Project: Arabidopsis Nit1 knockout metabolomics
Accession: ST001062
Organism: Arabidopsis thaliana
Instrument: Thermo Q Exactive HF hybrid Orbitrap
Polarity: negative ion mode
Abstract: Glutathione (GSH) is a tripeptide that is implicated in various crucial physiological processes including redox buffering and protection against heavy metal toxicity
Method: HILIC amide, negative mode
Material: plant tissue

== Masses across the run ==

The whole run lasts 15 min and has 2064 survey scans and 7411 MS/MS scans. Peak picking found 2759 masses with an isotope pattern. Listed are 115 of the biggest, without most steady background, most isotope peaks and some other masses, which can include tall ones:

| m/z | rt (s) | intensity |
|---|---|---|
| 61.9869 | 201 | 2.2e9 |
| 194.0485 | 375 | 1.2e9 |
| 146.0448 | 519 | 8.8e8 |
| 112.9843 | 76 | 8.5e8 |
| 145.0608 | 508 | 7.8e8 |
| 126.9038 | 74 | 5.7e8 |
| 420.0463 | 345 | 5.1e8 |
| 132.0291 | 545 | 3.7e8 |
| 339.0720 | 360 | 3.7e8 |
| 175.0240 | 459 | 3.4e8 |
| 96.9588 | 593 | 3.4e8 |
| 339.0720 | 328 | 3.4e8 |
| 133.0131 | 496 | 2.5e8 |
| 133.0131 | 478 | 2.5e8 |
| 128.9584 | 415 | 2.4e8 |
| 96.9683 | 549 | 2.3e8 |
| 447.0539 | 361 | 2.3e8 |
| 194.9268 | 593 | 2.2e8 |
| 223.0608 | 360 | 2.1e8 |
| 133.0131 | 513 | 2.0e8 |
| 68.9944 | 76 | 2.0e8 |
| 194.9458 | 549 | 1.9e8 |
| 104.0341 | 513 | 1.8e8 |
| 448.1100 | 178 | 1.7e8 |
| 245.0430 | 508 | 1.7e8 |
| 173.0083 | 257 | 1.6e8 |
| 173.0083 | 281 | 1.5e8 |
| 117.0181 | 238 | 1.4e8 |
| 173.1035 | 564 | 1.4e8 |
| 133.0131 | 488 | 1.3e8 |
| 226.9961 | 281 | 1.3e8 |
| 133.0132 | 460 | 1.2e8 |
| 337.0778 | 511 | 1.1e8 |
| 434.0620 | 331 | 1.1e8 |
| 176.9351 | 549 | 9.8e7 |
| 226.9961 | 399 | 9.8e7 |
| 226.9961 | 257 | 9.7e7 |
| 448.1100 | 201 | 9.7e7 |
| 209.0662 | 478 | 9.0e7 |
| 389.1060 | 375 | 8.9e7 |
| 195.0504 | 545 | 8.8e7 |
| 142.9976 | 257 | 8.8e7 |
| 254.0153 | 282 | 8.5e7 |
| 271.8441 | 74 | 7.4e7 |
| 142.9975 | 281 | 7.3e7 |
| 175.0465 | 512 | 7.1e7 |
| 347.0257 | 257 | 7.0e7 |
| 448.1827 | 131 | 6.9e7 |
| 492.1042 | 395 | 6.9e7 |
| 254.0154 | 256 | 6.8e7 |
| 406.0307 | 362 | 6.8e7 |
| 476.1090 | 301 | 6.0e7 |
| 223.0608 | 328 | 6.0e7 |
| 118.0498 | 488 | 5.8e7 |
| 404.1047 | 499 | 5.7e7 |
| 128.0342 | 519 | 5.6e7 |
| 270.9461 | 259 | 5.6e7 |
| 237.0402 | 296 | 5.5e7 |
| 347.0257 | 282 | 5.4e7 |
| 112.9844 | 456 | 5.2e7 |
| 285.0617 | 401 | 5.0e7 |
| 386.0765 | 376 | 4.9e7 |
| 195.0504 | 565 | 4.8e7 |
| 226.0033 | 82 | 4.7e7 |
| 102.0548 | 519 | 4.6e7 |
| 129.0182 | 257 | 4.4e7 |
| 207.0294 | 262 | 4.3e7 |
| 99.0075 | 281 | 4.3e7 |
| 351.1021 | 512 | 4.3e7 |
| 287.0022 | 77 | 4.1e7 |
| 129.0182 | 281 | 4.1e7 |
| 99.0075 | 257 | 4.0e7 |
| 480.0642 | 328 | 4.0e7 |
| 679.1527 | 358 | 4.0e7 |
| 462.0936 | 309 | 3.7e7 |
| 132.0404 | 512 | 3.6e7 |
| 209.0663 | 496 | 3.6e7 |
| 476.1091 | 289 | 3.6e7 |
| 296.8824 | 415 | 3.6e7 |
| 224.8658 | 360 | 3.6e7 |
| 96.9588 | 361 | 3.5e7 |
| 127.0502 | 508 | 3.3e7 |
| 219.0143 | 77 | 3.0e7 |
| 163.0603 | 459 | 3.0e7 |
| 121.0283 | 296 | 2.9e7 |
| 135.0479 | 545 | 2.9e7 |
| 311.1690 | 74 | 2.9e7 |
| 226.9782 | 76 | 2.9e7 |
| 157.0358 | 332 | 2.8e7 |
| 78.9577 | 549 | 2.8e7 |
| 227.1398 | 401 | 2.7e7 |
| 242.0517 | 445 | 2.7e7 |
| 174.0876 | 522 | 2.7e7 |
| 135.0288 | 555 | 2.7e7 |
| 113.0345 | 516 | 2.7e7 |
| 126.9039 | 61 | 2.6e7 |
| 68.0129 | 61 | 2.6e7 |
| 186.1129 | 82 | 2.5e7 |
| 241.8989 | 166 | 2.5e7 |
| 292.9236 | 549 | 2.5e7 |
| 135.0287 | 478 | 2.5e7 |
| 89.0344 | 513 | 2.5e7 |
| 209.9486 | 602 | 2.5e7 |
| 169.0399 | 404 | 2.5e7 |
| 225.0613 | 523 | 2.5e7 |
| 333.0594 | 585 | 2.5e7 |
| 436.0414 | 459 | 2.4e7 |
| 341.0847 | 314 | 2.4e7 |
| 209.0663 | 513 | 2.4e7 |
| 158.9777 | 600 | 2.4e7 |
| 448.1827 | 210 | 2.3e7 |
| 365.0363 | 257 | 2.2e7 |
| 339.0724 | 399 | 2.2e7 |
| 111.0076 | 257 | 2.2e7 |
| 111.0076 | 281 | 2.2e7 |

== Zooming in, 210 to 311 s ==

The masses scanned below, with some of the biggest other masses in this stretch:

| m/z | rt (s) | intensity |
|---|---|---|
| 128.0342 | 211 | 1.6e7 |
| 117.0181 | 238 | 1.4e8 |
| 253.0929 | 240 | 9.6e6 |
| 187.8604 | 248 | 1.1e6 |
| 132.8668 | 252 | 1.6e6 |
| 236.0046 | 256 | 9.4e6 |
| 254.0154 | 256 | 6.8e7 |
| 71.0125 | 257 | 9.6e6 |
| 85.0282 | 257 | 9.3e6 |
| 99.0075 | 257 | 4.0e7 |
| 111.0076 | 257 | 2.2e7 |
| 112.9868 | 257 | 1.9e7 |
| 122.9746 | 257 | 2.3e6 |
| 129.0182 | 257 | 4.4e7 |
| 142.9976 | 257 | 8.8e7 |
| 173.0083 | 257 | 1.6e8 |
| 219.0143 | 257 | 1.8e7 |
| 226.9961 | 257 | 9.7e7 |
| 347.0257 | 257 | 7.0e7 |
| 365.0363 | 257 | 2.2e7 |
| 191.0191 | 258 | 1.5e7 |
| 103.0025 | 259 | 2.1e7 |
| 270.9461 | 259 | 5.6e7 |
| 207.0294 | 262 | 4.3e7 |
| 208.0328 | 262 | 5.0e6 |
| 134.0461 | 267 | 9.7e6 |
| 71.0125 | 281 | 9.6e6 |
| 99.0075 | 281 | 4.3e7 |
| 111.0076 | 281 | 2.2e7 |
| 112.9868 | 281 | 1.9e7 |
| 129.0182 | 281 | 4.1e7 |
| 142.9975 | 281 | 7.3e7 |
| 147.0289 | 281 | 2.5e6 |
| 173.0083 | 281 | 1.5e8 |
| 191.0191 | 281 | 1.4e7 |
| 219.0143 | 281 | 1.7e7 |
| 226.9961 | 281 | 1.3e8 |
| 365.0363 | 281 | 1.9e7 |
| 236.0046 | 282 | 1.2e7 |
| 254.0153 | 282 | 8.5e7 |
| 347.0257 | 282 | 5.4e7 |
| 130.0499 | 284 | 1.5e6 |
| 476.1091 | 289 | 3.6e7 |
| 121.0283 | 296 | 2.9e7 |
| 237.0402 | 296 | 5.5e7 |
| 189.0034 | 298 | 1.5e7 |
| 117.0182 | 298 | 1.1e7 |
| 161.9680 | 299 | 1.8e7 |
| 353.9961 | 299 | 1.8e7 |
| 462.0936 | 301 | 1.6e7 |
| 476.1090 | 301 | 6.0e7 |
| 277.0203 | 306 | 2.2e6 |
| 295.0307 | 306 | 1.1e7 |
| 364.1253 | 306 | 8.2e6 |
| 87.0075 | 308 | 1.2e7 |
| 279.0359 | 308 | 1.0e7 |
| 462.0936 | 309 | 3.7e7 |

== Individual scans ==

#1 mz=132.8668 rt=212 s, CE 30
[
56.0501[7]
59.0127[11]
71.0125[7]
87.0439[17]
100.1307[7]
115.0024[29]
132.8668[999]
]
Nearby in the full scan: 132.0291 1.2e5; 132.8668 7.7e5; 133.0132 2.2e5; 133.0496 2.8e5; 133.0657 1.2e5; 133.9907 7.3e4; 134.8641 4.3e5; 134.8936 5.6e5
Unknown.

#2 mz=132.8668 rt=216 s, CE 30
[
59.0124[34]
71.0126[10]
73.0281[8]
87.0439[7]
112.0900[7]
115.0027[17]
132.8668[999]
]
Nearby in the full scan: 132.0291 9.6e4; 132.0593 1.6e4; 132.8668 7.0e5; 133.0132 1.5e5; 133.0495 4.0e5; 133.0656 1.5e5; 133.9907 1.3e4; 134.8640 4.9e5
Unknown. The spectrum may be mixed.

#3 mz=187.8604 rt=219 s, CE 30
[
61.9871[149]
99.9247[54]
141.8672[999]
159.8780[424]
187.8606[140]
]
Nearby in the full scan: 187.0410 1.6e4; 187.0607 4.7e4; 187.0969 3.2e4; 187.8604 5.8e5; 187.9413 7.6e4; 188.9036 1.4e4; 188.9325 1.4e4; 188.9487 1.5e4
Likely inorganic or metal-containing ion.

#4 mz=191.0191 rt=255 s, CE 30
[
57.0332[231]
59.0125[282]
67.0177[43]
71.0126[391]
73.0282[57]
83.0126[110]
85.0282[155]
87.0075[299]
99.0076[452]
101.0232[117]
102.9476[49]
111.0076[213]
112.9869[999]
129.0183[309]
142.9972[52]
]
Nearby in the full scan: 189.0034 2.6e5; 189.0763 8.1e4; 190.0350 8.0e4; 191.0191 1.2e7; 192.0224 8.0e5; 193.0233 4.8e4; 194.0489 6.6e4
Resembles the [M-H]- spectrum of Glucono-1,5-lactone (O=C1OC(CO)C(O)C(O)C1O, m/z 177.0405); the precursor differs by +O -H2. 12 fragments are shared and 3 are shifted. So [M-H]- of C6H8O7. The formula is firmer than the structure.
Peaks:
  57.0332 C3H5O-
  59.0125 C2H3O2-
  71.0126 C3H3O2-
  83.0126 C4H3O2-
  85.0282 C4H5O2-
  87.0075 C3H3O3-
  99.0076 C4H3O3-
  101.0232 C4H5O3-
  111.0076 C5H3O3-
  112.9869 C4HO4-
  129.0183 C5H5O4-
  142.9972 C5H3O5-

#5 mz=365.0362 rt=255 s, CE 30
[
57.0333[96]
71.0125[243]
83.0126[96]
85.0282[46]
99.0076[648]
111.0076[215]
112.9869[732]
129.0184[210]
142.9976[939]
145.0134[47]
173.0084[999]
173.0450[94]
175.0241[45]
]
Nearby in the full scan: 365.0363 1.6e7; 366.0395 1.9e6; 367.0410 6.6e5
Composition C12H13O13-; not identified further. This ion alone may not settle the call.
Peaks:
  57.0333 C3H5O-
  71.0125 C3H3O2-
  83.0126 C4H3O2-
  85.0282 C4H5O2-
  99.0076 C4H3O3-
  111.0076 C5H3O3-
  112.9869 C4HO4-
  129.0184 C5H5O4-
  142.9976 C5H3O5-
  145.0134 C5H5O5-
  173.0084 C6H5O6-
  173.0450 C7H9O5-
  175.0241 C6H7O6-

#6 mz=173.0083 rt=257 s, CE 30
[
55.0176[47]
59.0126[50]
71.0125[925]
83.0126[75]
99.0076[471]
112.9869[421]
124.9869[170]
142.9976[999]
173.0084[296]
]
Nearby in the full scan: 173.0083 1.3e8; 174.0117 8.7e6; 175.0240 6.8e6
Level 2: Dehydroascorbic acid | C6H6O6 | [M-H]- | O=C1C(=O)OC(C(O)CO)C1=O.
Peaks:
  55.0176 C3H3O-
  59.0126 C2H3O2- acetate or sugar cross-ring ion
  71.0125 C3H3O2-
  83.0126 C4H3O2-
  99.0076 C4H3O3-
  112.9869 C4HO4- from *C1OC(=O)C(=O)C1=O
  142.9976 C5H3O5-
  173.0084 C6H5O6- (precursor)

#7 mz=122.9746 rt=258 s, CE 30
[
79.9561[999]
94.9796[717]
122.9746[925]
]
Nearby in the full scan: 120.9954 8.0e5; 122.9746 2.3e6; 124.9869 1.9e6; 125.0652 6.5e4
Likely formula C2H4O4S ([M-H]-, ion C2H3O4S-). A better scan would help confirm this.
Peaks:
  94.9796 CH3O3S-
  122.9746 C2H3O4S- (precursor)
Possible structures for C2H4O4S [M-H]- (probability):
  Sulfoacetaldehyde, O=CCS(=O)(=O)O (35%)
  oxirane-2-sulfonic acid, O=S(=O)(O)C1CO1 (4%)
  something else (61%)

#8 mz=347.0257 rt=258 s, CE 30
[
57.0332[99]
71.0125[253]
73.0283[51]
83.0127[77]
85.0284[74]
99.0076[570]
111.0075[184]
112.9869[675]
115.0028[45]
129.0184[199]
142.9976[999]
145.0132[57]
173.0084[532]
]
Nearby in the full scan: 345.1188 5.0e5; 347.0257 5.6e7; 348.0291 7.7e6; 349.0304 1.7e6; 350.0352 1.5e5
Composition C12H11O12-; not identified further.
Peaks:
  57.0332 C3H5O-
  71.0125 C3H3O2-
  73.0283 C3H5O2-
  83.0127 C4H3O2-
  85.0284 C4H5O2-
  99.0076 C4H3O3-
  111.0075 C5H3O3-
  112.9869 C4HO4-
  115.0028 C4H3O4-
  129.0184 C5H5O4-
  142.9976 C5H3O5-
  145.0132 C5H5O5-
  173.0084 C6H5O6-

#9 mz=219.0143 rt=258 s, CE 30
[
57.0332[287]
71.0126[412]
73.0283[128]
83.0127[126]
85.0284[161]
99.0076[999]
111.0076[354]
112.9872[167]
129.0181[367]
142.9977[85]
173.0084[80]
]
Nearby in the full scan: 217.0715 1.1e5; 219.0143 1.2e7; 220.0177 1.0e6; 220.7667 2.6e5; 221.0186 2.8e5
Elutes with scan 6, and together they fit one molecule, C6H6O6, as [M-H]- there and [M+HCOO]- here. That would make the ion C7H7O8-.
Peaks:
  57.0332 C3H5O-
  71.0126 C3H3O2-
  73.0283 C3H5O2-
  83.0127 C4H3O2-
  85.0284 C4H5O2-
  99.0076 C4H3O3-
  111.0076 C5H3O3-
  112.9872 C4HO4-
  129.0181 C5H5O4-
  142.9977 C5H3O5-
  173.0084 C6H5O6-

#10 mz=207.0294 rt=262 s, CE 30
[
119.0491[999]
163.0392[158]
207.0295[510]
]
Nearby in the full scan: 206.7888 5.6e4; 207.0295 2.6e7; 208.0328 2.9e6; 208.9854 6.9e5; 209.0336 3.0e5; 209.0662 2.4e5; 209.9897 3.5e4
Likely formula C10H8O5 ([M-H]-, ion C10H7O5-).
Peaks:
  119.0491 C8H7O-
  163.0392 C9H7O3-
  207.0295 C10H7O5- (precursor)
Possible structures for C10H8O5 [M-H]- (probability):
  4-(2-carboxyethenyl)-2-hydroxybenzoic acid, O=C(O)C=Cc1ccc(C(=O)O)c(O)c1 (8%)
  5-[(E)-2-carboxyethenyl]-2-hydroxybenzoic acid, O=C(O)C=Cc1ccc(O)c(C(=O)O)c1 (4%)
  2-(4-hydroxy-3-oxo-1H-2-benzofuran-1-yl)acetic acid, O=C(O)CC1OC(=O)c2c(O)cccc21 (4%)
  something else (84%)

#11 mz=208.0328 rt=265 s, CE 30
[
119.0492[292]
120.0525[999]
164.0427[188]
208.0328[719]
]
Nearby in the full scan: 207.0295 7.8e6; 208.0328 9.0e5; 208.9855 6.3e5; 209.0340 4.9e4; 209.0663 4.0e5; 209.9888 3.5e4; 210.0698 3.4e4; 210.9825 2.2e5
Composition C10H7O5-; not identified further. The selected precursor is its M+1 isotope peak.

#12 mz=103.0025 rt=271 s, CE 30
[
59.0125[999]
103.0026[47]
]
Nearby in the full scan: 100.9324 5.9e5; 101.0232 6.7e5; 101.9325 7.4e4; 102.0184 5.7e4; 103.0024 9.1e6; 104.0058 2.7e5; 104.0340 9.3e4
Best ion formula, uncertain: C3H3O4-. May be an in-source fragment.
Peaks:
  59.0125 C2H3O2-
  103.0026 C3H3O4- (precursor)

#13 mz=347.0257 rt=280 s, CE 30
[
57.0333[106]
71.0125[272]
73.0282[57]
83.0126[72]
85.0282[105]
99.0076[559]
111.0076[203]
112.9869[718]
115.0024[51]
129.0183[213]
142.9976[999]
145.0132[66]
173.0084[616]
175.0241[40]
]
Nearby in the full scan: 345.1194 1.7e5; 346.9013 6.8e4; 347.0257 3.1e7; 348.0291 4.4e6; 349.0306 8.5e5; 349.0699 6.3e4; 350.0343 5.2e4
Composition C12H11O12-; not identified further.
Peaks:
  57.0333 C3H5O-
  71.0125 C3H3O2-
  73.0282 C3H5O2-
  83.0126 C4H3O2-
  85.0282 C4H5O2-
  99.0076 C4H3O3-
  111.0076 C5H3O3-
  112.9869 C4HO4-
  115.0024 C4H3O4-
  129.0183 C5H5O4-
  142.9976 C5H3O5-
  145.0132 C5H5O5-
  173.0084 C6H5O6-
  175.0241 C6H7O6-

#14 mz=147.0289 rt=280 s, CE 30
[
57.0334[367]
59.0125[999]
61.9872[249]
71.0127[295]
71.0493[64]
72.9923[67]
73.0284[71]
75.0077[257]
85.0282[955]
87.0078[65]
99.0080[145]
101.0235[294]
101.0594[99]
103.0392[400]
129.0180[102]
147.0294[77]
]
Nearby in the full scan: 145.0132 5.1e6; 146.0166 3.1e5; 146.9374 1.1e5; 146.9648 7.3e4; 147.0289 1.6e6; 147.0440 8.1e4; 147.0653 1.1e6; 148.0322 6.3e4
Composition C5H7O5-; not identified further.
Peaks:
  57.0334 C3H5O-
  59.0125 C2H3O2-
  71.0127 C3H3O2-
  72.9923 C2HO3-
  73.0284 C3H5O2-
  75.0077 C2H3O3-
  85.0282 C4H5O2-
  87.0078 C3H3O3-
  99.0080 C4H3O3-
  101.0235 C4H5O3-
  103.0392 C4H7O3-
  129.0180 C5H5O4-
  147.0294 C5H7O5- (precursor)

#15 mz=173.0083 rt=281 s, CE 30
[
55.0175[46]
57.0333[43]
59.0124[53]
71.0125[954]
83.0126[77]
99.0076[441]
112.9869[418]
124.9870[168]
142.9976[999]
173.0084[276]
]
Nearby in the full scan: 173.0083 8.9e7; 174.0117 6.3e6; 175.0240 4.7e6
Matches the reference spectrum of Dehydroascorbic acid. Formula C6H6O6, ion [M-H]-, structure O=C1OC(C(O)CO)C(=O)C1=O.
Peaks:
  55.0175 C3H3O-
  57.0333 C3H5O-
  59.0124 C2H3O2- acetate or sugar cross-ring ion
  71.0125 C3H3O2-
  83.0126 C4H3O2-
  99.0076 C4H3O3-
  112.9869 C4HO4- from *C1OC(=O)C(=O)C1=O
  142.9976 C5H3O5-
  173.0084 C6H5O6- (precursor)

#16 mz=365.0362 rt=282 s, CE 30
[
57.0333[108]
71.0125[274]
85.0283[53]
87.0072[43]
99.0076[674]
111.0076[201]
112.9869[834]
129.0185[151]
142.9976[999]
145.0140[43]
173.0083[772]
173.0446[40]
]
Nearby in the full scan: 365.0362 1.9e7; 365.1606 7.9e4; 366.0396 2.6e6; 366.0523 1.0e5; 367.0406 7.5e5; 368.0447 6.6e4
Composition C12H13O13-; not identified further. This ion alone may not settle the call.
Peaks:
  57.0333 C3H5O-
  71.0125 C3H3O2-
  85.0283 C4H5O2-
  87.0072 C3H3O3-
  99.0076 C4H3O3-
  111.0076 C5H3O3-
  112.9869 C4HO4-
  129.0185 C5H5O4-
  142.9976 C5H3O5-
  145.0140 C5H5O5-
  173.0083 C6H5O6-
  173.0446 C7H9O5-

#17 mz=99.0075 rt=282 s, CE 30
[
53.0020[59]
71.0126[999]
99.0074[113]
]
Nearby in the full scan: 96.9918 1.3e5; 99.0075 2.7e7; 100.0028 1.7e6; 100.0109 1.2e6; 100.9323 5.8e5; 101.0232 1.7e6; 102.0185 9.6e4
Comes out with scan 15, whose fragments include this mass, so it may be a piece formed before the scan. From this scan alone: Composition C4H3O3-; not identified further.
Peaks:
  53.0020 C3HO-
  71.0126 C3H3O2-
  99.0074 C4H3O3- (precursor)

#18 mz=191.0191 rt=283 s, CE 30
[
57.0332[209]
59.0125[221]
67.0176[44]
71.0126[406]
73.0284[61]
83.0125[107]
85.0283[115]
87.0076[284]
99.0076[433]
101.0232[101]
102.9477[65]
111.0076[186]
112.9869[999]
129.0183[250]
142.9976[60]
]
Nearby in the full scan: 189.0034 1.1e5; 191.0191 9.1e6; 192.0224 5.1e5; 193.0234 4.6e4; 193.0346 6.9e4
Level 3: related to the [M-H]- ion of Glucono-1,5-lactone, O=C1OC(CO)C(O)C(O)C1O, with +O -H2 (+13.9793 Da). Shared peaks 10, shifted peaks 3. Formula C6H8O7, [M-H]-. The formula is firmer than the structure.
Peaks:
  57.0332 C3H5O-
  59.0125 C2H3O2-
  71.0126 C3H3O2-
  83.0125 C4H3O2-
  85.0283 C4H5O2-
  87.0076 C3H3O3-
  99.0076 C4H3O3-
  101.0232 C4H5O3-
  111.0076 C5H3O3-
  112.9869 C4HO4-
  129.0183 C5H5O4-
  142.9976 C5H3O5-

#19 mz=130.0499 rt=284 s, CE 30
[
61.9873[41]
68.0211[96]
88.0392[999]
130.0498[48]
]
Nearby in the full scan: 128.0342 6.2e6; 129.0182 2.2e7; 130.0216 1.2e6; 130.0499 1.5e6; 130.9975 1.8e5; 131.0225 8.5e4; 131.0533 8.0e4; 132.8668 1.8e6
Composition C5H8NO3-; not identified further.
Peaks:
  88.0392 C3H6NO2-
  130.0498 C5H8NO3- (precursor)

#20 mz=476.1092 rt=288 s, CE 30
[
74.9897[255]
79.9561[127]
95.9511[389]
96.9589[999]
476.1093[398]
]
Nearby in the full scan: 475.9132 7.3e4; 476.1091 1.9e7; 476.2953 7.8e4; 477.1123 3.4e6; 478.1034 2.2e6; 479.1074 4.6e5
Neutral formula C16H31NO9S3 ([M-H]-); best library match (Methylsulfanyl)octyl glucosinolate, SMILES CSCCCCCCCCC(=NOS(=O)(=O)O)SC1OC(CO)C(O)C(O)C1O.
Peaks:
  74.9897 C2H3OS-
  96.9589 HO4S- hydrogen sulfate
  476.1093 C16H30NO9S3- (precursor)

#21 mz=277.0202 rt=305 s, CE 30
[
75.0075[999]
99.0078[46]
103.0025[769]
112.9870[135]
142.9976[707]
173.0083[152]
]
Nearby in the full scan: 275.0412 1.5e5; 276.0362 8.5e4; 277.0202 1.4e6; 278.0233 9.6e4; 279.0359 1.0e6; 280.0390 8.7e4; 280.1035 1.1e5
Likely formula C9H10O10 ([M-H]-, ion C9H9O10-).
Peaks:
  75.0075 C2H3O3-
  99.0078 C4H3O3-
  103.0025 C3H3O4-
  112.9870 C4HO4-
  142.9976 C5H3O5-
  173.0083 C6H5O6-

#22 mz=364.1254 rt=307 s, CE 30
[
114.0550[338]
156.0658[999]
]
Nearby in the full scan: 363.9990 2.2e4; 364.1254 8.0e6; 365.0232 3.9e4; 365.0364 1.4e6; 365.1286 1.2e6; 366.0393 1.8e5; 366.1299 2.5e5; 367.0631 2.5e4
Composition C14H22NO10-; not identified further.
Peaks:
  114.0550 C5H8NO2-
  156.0658 C7H10NO3-

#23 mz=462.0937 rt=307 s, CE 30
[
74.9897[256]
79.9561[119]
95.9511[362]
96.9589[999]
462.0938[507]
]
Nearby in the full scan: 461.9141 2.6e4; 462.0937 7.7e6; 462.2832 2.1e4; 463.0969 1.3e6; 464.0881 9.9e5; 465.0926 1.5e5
[M-H]- of 7-methylthioheptyl glucosinolate (C15H29NO9S3); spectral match. CSCCCCCCCC(=NOS(=O)(=O)O)SC1OC(CO)C(O)C(O)C1O.
Peaks:
  74.9897 C2H3OS-
  96.9589 HO4S- hydrogen sulfate
  462.0938 C15H28NO9S3- (precursor)

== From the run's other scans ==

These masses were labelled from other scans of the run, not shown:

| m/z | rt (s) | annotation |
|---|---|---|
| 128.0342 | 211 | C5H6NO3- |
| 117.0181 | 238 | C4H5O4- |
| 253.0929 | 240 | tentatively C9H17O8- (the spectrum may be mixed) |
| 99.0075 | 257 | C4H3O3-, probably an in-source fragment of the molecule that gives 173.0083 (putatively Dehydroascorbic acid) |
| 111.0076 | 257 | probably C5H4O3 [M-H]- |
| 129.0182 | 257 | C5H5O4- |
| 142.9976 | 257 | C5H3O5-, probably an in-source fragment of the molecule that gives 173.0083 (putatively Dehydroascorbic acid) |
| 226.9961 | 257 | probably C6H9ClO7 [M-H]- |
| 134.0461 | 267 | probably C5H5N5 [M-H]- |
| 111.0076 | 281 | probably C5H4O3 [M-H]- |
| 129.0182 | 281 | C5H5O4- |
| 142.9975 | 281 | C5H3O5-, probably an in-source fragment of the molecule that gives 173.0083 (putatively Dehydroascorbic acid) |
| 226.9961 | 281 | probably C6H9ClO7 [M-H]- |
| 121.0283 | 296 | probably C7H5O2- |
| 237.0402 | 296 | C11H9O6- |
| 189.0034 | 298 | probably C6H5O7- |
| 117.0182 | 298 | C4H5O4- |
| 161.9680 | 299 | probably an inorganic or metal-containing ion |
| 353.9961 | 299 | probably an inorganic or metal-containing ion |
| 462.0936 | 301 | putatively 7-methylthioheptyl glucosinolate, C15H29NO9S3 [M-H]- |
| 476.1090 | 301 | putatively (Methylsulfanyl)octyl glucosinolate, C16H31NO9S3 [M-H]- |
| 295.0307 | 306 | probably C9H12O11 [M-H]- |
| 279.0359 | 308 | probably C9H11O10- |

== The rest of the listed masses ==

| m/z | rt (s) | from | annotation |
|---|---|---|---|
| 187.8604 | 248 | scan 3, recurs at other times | probably an inorganic or metal-containing ion (perhaps background, or a peak's tail) |
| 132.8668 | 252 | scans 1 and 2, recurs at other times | unassigned (perhaps background, or a peak's tail) |
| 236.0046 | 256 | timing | probably [M+NO3]- of the molecule that gives 173.0083 (putatively Dehydroascorbic acid) |
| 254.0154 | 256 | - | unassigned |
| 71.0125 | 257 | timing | probably an in-source fragment of the molecule that gives 173.0083 (putatively Dehydroascorbic acid) |
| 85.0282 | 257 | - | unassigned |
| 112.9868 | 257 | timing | probably an in-source fragment of the molecule that gives 173.0083 (putatively Dehydroascorbic acid) |
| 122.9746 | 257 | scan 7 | probably C2H4O4S [M-H]- |
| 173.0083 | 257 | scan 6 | putatively Dehydroascorbic acid, C6H6O6 [M-H]- |
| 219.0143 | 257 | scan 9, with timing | probably [M+HCOO]- of the molecule that gives 173.0083 (putatively Dehydroascorbic acid) |
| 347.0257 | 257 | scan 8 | C12H11O12- |
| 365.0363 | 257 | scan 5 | probably C12H13O13- |
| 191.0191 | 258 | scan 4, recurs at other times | probably C6H8O7 [M-H]- (perhaps background, or a peak's tail) |
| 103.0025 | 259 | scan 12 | tentatively C3H3O4- |
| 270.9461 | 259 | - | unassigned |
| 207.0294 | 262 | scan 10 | probably C10H8O5 [M-H]- |
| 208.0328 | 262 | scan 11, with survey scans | probably an isotope peak of 207.0294 |
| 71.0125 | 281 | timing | probably an in-source fragment of the molecule that gives 173.0083 (putatively Dehydroascorbic acid) |
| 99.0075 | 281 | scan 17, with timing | C4H3O3-, probably an in-source fragment of the molecule that gives 173.0083 (putatively Dehydroascorbic acid) |
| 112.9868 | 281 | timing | probably an in-source fragment of the molecule that gives 173.0083 (putatively Dehydroascorbic acid) |
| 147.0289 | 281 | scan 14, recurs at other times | C5H7O5- (perhaps background, or a peak's tail) |
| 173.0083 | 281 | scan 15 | putatively Dehydroascorbic acid, C6H6O6 [M-H]- |
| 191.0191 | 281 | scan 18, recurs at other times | probably C6H8O7 [M-H]- (perhaps background, or a peak's tail) |
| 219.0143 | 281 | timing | probably [M+HCOO]- of the molecule that gives 173.0083 (putatively Dehydroascorbic acid) |
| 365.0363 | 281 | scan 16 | probably C12H13O13- |
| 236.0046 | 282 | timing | probably [M+NO3]- of the molecule that gives 173.0083 (putatively Dehydroascorbic acid) |
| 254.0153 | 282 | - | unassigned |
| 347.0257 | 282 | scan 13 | C12H11O12- |
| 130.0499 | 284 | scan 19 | C5H8NO3- |
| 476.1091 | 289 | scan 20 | putatively (Methylsulfanyl)octyl glucosinolate, C16H31NO9S3 [M-H]- |
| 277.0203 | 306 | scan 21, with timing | probably [M-H-H2O]- of the molecule that gives 295.0307 (C9H12O11) |
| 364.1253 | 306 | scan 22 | C14H22NO10- |
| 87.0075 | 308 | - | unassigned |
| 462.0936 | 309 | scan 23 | putatively 7-methylthioheptyl glucosinolate, C15H29NO9S3 [M-H]- |

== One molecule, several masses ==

- At 257 s, 7 masses probably come from one molecule, putatively Dehydroascorbic acid (C6H6O6): 173.0083 [M-H]-, 219.0143 [M+HCOO]-, 236.0046 [M+NO3]-, 71.0125 fragment, 99.0075 fragment, 112.9868 fragment and 142.9976 fragment.
- At 281 s, 7 masses probably come from one molecule, putatively Dehydroascorbic acid (C6H6O6): 173.0083 [M-H]-, 219.0143 [M+HCOO]-, 236.0046 [M+NO3]-, 71.0125 fragment, 99.0075 fragment, 112.9868 fragment and 142.9975 fragment.
- At 306 s, 2 masses probably come from one molecule, C9H12O11: 295.0307 [M-H]- and 277.0203 [M-H-H2O]-.